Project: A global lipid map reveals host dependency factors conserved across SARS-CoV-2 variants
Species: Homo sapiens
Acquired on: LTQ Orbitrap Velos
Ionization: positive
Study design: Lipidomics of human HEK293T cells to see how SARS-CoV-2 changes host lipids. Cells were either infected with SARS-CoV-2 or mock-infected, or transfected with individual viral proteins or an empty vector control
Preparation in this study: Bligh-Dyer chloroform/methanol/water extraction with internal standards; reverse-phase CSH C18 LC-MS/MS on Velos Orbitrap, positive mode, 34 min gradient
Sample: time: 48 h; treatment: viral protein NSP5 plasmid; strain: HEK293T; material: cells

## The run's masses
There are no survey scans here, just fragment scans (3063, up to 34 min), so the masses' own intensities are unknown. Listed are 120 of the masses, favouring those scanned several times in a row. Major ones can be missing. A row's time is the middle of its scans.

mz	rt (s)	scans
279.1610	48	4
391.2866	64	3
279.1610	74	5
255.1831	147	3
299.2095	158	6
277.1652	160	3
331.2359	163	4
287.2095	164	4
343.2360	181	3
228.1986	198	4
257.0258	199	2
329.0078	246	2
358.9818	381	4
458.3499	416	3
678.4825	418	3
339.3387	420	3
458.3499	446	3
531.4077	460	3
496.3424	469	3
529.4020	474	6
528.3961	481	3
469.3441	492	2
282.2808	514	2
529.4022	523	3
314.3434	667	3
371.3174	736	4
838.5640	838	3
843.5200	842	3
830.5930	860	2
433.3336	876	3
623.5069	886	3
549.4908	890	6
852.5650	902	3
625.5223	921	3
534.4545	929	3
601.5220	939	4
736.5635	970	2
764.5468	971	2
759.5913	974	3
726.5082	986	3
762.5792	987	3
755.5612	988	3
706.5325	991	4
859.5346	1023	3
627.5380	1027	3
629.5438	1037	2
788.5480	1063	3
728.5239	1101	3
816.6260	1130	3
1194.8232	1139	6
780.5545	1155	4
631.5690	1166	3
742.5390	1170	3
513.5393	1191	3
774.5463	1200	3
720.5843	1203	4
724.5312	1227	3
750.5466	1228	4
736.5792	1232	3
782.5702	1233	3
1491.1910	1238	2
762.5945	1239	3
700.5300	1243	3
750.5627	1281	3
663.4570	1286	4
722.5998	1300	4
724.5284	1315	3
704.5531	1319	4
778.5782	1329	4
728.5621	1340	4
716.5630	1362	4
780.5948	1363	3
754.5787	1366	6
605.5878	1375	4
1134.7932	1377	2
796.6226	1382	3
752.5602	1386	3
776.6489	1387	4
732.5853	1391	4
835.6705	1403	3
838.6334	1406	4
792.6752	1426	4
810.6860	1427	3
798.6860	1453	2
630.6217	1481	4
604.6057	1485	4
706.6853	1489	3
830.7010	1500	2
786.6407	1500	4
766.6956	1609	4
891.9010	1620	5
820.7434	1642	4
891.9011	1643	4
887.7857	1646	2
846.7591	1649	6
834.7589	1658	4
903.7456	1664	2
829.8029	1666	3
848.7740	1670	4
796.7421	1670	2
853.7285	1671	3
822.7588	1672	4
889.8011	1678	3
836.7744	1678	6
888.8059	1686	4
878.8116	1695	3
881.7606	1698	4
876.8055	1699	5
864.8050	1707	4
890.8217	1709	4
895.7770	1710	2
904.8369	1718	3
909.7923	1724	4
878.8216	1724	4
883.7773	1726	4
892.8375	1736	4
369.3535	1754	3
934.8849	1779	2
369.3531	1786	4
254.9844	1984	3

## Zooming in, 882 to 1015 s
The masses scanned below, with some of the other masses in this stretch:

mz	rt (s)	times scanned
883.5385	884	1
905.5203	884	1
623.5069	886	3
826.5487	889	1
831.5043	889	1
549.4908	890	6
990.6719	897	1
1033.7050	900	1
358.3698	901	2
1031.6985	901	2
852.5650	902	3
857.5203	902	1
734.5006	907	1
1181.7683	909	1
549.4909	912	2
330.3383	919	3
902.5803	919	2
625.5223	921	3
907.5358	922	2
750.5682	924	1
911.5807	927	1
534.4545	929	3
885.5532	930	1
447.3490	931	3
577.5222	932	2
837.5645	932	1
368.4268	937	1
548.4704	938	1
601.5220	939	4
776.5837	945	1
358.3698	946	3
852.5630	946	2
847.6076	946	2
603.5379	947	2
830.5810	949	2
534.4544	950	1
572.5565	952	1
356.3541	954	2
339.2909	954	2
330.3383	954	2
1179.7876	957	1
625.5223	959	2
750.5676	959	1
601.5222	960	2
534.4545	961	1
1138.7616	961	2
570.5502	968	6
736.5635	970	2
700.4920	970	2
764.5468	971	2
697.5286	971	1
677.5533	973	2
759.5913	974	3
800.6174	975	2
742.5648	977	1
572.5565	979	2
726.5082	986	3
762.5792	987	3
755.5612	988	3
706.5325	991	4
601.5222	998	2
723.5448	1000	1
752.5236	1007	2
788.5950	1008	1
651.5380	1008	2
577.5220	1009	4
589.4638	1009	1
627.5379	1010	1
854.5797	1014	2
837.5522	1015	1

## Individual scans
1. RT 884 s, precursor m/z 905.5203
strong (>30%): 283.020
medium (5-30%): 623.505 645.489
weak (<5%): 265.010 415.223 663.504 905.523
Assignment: Lipid PI 38:6 (C47H79O13P, [M+Na]+); chains and positions are not fixed.
Assigned peaks:
905.523 C47H79NaO13P+ (precursor)
663.504 C43H67O5+
283.020 C6H13NaO9P+

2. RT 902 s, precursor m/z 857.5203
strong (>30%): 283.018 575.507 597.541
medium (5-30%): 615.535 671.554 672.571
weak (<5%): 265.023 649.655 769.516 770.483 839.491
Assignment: Ion formula C43H79NaO13P+; adduct and structure open.

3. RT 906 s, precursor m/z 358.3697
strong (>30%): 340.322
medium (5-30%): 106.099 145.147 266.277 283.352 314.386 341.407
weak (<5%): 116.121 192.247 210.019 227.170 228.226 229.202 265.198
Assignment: Best ion formula, uncertain: C22H48NO2+.

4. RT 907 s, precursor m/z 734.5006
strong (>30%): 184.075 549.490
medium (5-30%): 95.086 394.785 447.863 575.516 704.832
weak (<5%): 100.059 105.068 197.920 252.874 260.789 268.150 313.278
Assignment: PS 32:1, C38H72NO10P, [M+H]+; phosphatidylserine by its class-specific fragments.
Assigned peaks:
549.490 C35H65O4+
95.086 C7H11+

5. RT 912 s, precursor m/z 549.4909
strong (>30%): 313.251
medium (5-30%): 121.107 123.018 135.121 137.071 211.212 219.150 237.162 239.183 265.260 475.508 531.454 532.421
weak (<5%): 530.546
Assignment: Ion formula C35H65O4+; adduct and structure open. A better scan would help confirm this. Much of the strong signal is not assigned to this ion.

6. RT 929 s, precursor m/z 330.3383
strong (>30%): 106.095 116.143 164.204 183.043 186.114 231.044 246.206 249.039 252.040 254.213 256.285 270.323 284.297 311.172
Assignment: Best ion formula, uncertain: C20H44NO2+. Much of the strong signal is not assigned to this ion.

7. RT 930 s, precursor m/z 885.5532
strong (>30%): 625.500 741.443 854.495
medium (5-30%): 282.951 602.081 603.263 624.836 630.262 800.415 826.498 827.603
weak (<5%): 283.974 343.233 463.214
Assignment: Best ion formula, uncertain: C47H82O13P+. A better scan would help confirm this.

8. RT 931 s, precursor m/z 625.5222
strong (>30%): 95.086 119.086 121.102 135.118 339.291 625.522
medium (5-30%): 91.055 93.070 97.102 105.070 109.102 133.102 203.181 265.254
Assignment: C41H69O4+; most likely C41H70O5 as [M+H-H2O]+. No structure assigned. Class: Glycerolipids.
Assigned peaks:
625.522 C41H69O4+ (precursor)
339.291 C21H39O3+
265.254 C18H33O+
203.181 C15H23+
135.118 C10H15+
133.102 C10H13+
121.102 C9H13+
119.086 C9H11+
109.102 C8H13+
105.070 C8H9+
97.102 C7H13+
95.086 C7H11+
93.070 C7H9+
91.055 C7H7+

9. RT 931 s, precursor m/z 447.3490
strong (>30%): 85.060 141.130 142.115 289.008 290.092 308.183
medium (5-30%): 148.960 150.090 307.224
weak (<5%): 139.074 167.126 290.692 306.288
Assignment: Best ion formula, uncertain: C28H47O4+. A better scan would help confirm this. Much of the strong signal is not assigned to this ion.

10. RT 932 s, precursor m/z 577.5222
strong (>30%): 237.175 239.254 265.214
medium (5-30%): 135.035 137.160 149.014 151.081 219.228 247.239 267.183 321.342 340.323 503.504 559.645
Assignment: Ion formula C37H69O4+; adduct and structure open. A better scan would help confirm this. Much of the strong signal is not assigned to this ion.

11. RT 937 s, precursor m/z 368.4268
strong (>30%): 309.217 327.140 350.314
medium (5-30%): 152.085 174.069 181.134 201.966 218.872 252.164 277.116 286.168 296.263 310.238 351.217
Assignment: Best ion formula, uncertain: C25H54N+. Much of the strong signal is not assigned to this ion.

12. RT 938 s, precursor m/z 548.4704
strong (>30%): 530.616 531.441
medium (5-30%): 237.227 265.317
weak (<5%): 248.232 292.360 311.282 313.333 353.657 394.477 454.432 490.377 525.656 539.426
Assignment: Best ion formula, uncertain: C34H62NO4+. A better scan would help confirm this.

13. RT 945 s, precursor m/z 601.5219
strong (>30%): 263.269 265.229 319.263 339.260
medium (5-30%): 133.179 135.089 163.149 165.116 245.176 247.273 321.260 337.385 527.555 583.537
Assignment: Best ion formula, uncertain: C39H69O4+. A better scan would help confirm this. Much of the strong signal is not assigned to this ion.

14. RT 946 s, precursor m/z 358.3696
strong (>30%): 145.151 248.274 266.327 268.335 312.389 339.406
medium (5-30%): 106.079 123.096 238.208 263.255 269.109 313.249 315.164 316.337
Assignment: Best ion formula, uncertain: C22H48NO2+.

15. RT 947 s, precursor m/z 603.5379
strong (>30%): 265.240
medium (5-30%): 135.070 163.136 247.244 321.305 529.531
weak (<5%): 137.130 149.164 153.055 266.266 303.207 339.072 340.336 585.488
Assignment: Best ion formula, uncertain: C39H71O4+. Much of the strong signal is not assigned to this ion.

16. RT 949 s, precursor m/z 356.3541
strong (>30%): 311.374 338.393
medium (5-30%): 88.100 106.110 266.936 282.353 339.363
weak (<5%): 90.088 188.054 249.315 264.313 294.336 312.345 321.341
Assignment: Best ion formula, uncertain: C22H46NO2+. Much of the strong signal is not assigned to this ion.

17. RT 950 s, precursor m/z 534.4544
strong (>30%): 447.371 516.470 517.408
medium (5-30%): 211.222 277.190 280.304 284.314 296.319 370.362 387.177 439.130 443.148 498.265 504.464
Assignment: Best ion formula, uncertain: C33H60NO4+. Much of the strong signal is not assigned to this ion.

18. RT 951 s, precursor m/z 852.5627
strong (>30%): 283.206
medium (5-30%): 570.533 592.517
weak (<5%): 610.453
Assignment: Best ion formula, uncertain: C43H83NO13P+.

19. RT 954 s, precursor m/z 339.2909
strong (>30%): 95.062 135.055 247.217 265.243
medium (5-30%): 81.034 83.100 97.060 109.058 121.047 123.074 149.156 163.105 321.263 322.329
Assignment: Best ion formula, uncertain: C21H39O3+. A better scan would help confirm this. Much of the strong signal is not assigned to this ion.

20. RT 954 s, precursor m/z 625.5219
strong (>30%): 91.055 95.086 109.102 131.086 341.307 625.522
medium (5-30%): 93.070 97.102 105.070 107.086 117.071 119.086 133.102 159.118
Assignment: Best ion formula, uncertain: C41H69O4+.
Assigned peaks:
625.522 C41H69O4+ (precursor)
341.307 C21H41O3+
159.118 C12H15+
133.102 C10H13+
131.086 C10H11+
119.086 C9H11+
117.071 C9H9+
109.102 C8H13+
107.086 C8H11+
105.070 C8H9+
97.102 C7H13+
95.086 C7H11+
93.070 C7H9+
91.055 C7H7+

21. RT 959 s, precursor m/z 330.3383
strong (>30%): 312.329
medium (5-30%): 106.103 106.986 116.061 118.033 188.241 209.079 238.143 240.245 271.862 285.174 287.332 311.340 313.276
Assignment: Ion formula C20H44NO2+; adduct and structure open.

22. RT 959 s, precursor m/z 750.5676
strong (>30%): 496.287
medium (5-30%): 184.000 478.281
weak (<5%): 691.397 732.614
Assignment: Best ion formula, uncertain: C40H81NO9P+. A better scan would help confirm this. Much of the strong signal is not assigned to this ion.

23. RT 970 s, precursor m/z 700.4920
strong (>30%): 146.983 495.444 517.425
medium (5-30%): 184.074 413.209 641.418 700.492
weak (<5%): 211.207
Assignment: [M+Na]+ of C36H72NO8P. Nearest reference: PC 28:0; the fit is partial. (phosphatidylcholine).
Assigned peaks:
700.492 C36H72NNaO8P+ (precursor)
517.425 C31H58NaO4+
495.444 C31H59O4+
413.209 C19H35NaO6P+
211.207 C14H27O+
146.983 C2H5NaO4P+

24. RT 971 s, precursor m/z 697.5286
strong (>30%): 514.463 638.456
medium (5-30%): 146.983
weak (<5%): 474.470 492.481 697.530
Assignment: Lipid SM 32:1;O2 (C37H75N2O6P, [M+Na]+); chains and positions are not fixed.
Assigned peaks:
697.530 C37H75N2NaO6P+ (precursor)
638.456 C34H66NNaO6P+
514.463 C32H61NNaO2+
146.983 C2H5NaO4P+

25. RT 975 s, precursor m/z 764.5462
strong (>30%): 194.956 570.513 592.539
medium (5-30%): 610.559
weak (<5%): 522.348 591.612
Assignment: Likely the lipid PS 34:0 (C40H78NO10P, [M+H]+).
Assigned peaks:
570.513 C34H68NO5+

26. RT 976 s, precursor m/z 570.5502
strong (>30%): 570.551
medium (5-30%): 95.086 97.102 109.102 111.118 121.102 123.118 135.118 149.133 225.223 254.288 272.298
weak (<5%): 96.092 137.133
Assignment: By mass alone: 149.133 C11H17+, 137.133 C10H17+, 135.118 C10H15+, 123.118 C9H15+, 121.102 C9H13+, 111.118 C8H15+, 109.102 C8H13+, 97.102 C7H13+, 95.086 C7H11+. Formula: undetermined. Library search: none.

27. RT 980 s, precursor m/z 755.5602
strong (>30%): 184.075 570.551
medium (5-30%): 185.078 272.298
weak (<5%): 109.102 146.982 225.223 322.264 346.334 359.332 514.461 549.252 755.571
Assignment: Ranked ion formulas (unconfirmed): C45H75N2O7+, score 0.17. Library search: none.

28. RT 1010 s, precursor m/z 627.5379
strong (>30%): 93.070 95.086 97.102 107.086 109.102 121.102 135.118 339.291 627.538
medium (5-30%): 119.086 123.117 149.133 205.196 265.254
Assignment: C41H71O4+; most likely C41H72O5 as [M+H-H2O]+. No structure assigned. Class: Glycerolipids.
Assigned peaks:
627.538 C41H71O4+ (precursor)
339.291 C21H39O3+
265.254 C18H33O+
205.196 C15H25+
149.133 C11H17+
135.118 C10H15+
123.117 C9H15+
121.102 C9H13+
119.086 C9H11+
109.102 C8H13+
107.086 C8H11+
97.102 C7H13+
95.086 C7H11+
93.070 C7H9+

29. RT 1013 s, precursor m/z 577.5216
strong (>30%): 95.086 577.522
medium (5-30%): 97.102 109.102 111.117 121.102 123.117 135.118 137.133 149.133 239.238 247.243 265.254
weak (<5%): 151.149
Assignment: Ion formula C37H69O4+; adduct and structure open. Class: Glycerolipids.
Assigned peaks:
577.522 C37H69O4+ (precursor)
265.254 C18H33O+
247.243 C18H31+
239.238 C16H31O+
151.149 C11H19+
149.133 C11H17+
137.133 C10H17+
135.118 C10H15+
123.117 C9H15+
121.102 C9H13+
111.117 C8H15+
109.102 C8H13+
97.102 C7H13+
95.086 C7H11+

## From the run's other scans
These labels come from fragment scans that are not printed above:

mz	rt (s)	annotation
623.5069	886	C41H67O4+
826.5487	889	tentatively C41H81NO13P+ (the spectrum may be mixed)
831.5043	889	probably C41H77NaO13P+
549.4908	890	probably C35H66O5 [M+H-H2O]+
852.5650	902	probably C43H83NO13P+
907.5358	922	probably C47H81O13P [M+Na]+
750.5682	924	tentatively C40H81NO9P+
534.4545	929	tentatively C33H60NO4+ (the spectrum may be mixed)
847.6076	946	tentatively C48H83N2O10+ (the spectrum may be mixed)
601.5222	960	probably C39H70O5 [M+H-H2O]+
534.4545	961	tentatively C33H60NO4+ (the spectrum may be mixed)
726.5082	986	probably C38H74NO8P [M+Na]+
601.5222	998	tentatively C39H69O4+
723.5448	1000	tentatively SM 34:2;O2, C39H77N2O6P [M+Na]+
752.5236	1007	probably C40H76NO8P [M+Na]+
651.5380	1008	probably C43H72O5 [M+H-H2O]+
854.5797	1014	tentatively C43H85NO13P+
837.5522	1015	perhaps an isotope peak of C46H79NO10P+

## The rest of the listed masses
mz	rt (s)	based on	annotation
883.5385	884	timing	probably [M+H]+ of the molecule that gives 905.5203 (PI 38:6)
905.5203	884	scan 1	PI 38:6, C47H79O13P [M+Na]+
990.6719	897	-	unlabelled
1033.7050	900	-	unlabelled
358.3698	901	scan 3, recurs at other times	tentatively C22H48NO2+ (perhaps background, or a peak's tail)
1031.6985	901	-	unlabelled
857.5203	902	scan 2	probably C43H79NaO13P+
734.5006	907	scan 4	PS 32:1, C38H72NO10P [M+H]+
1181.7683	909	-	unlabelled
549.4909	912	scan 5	probably C35H65O4+ (the spectrum may be mixed)
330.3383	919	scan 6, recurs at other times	tentatively C20H44NO2+ (the spectrum may be mixed) (perhaps background, or a peak's tail)
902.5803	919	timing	probably [M+NH4]+ of the molecule that gives 907.5358 (C47H81O13P)
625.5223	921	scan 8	probably C41H70O5 [M+H-H2O]+
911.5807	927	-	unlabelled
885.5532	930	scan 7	tentatively C47H82O13P+
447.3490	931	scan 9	tentatively C28H47O4+ (the spectrum may be mixed)
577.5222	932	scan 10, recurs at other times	probably C37H69O4+ (the spectrum may be mixed) (perhaps background, or a peak's tail)
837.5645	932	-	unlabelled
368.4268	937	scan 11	tentatively C25H54N+ (the spectrum may be mixed)
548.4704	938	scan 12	tentatively C34H62NO4+
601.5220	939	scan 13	tentatively C39H69O4+ (the spectrum may be mixed)
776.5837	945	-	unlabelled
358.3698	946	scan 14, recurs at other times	tentatively C22H48NO2+ (perhaps background, or a peak's tail)
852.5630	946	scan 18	tentatively C43H83NO13P+
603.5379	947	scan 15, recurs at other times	tentatively C39H71O4+ (the spectrum may be mixed) (perhaps background, or a peak's tail)
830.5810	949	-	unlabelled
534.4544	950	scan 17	tentatively C33H60NO4+ (the spectrum may be mixed)
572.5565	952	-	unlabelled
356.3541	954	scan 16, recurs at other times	tentatively C22H46NO2+ (the spectrum may be mixed) (perhaps background, or a peak's tail)
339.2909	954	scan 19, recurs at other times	tentatively C21H39O3+ (the spectrum may be mixed) (perhaps background, or a peak's tail)
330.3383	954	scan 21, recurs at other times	probably C20H44NO2+ (perhaps background, or a peak's tail)
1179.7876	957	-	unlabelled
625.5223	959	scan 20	tentatively C41H69O4+
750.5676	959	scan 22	tentatively C40H81NO9P+ (the spectrum may be mixed)
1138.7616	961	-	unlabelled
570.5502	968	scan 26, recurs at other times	unlabelled (perhaps background, or a peak's tail)
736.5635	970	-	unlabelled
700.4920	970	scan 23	tentatively PC 28:0 or an isomer, C36H72NO8P [M+Na]+
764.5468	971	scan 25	likely PS 34:0, C40H78NO10P [M+H]+
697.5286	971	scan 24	SM 32:1;O2, C37H75N2O6P [M+Na]+
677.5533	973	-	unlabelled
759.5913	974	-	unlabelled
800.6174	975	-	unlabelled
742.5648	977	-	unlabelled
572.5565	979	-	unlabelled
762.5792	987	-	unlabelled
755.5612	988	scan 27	unlabelled
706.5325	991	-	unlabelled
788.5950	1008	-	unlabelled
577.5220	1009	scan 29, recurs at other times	C37H69O4+ (perhaps background, or a peak's tail)
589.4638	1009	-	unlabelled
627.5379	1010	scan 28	probably C41H72O5 [M+H-H2O]+

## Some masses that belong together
- At 884 s, 2 masses probably come from one molecule, PI 38:6 (C47H79O13P): 905.5203 [M+Na]+ and 883.5385 [M+H]+.
- At 922 s, 2 masses probably come from one molecule, C47H81O13P: 907.5358 [M+Na]+ and 902.5803 [M+NH4]+.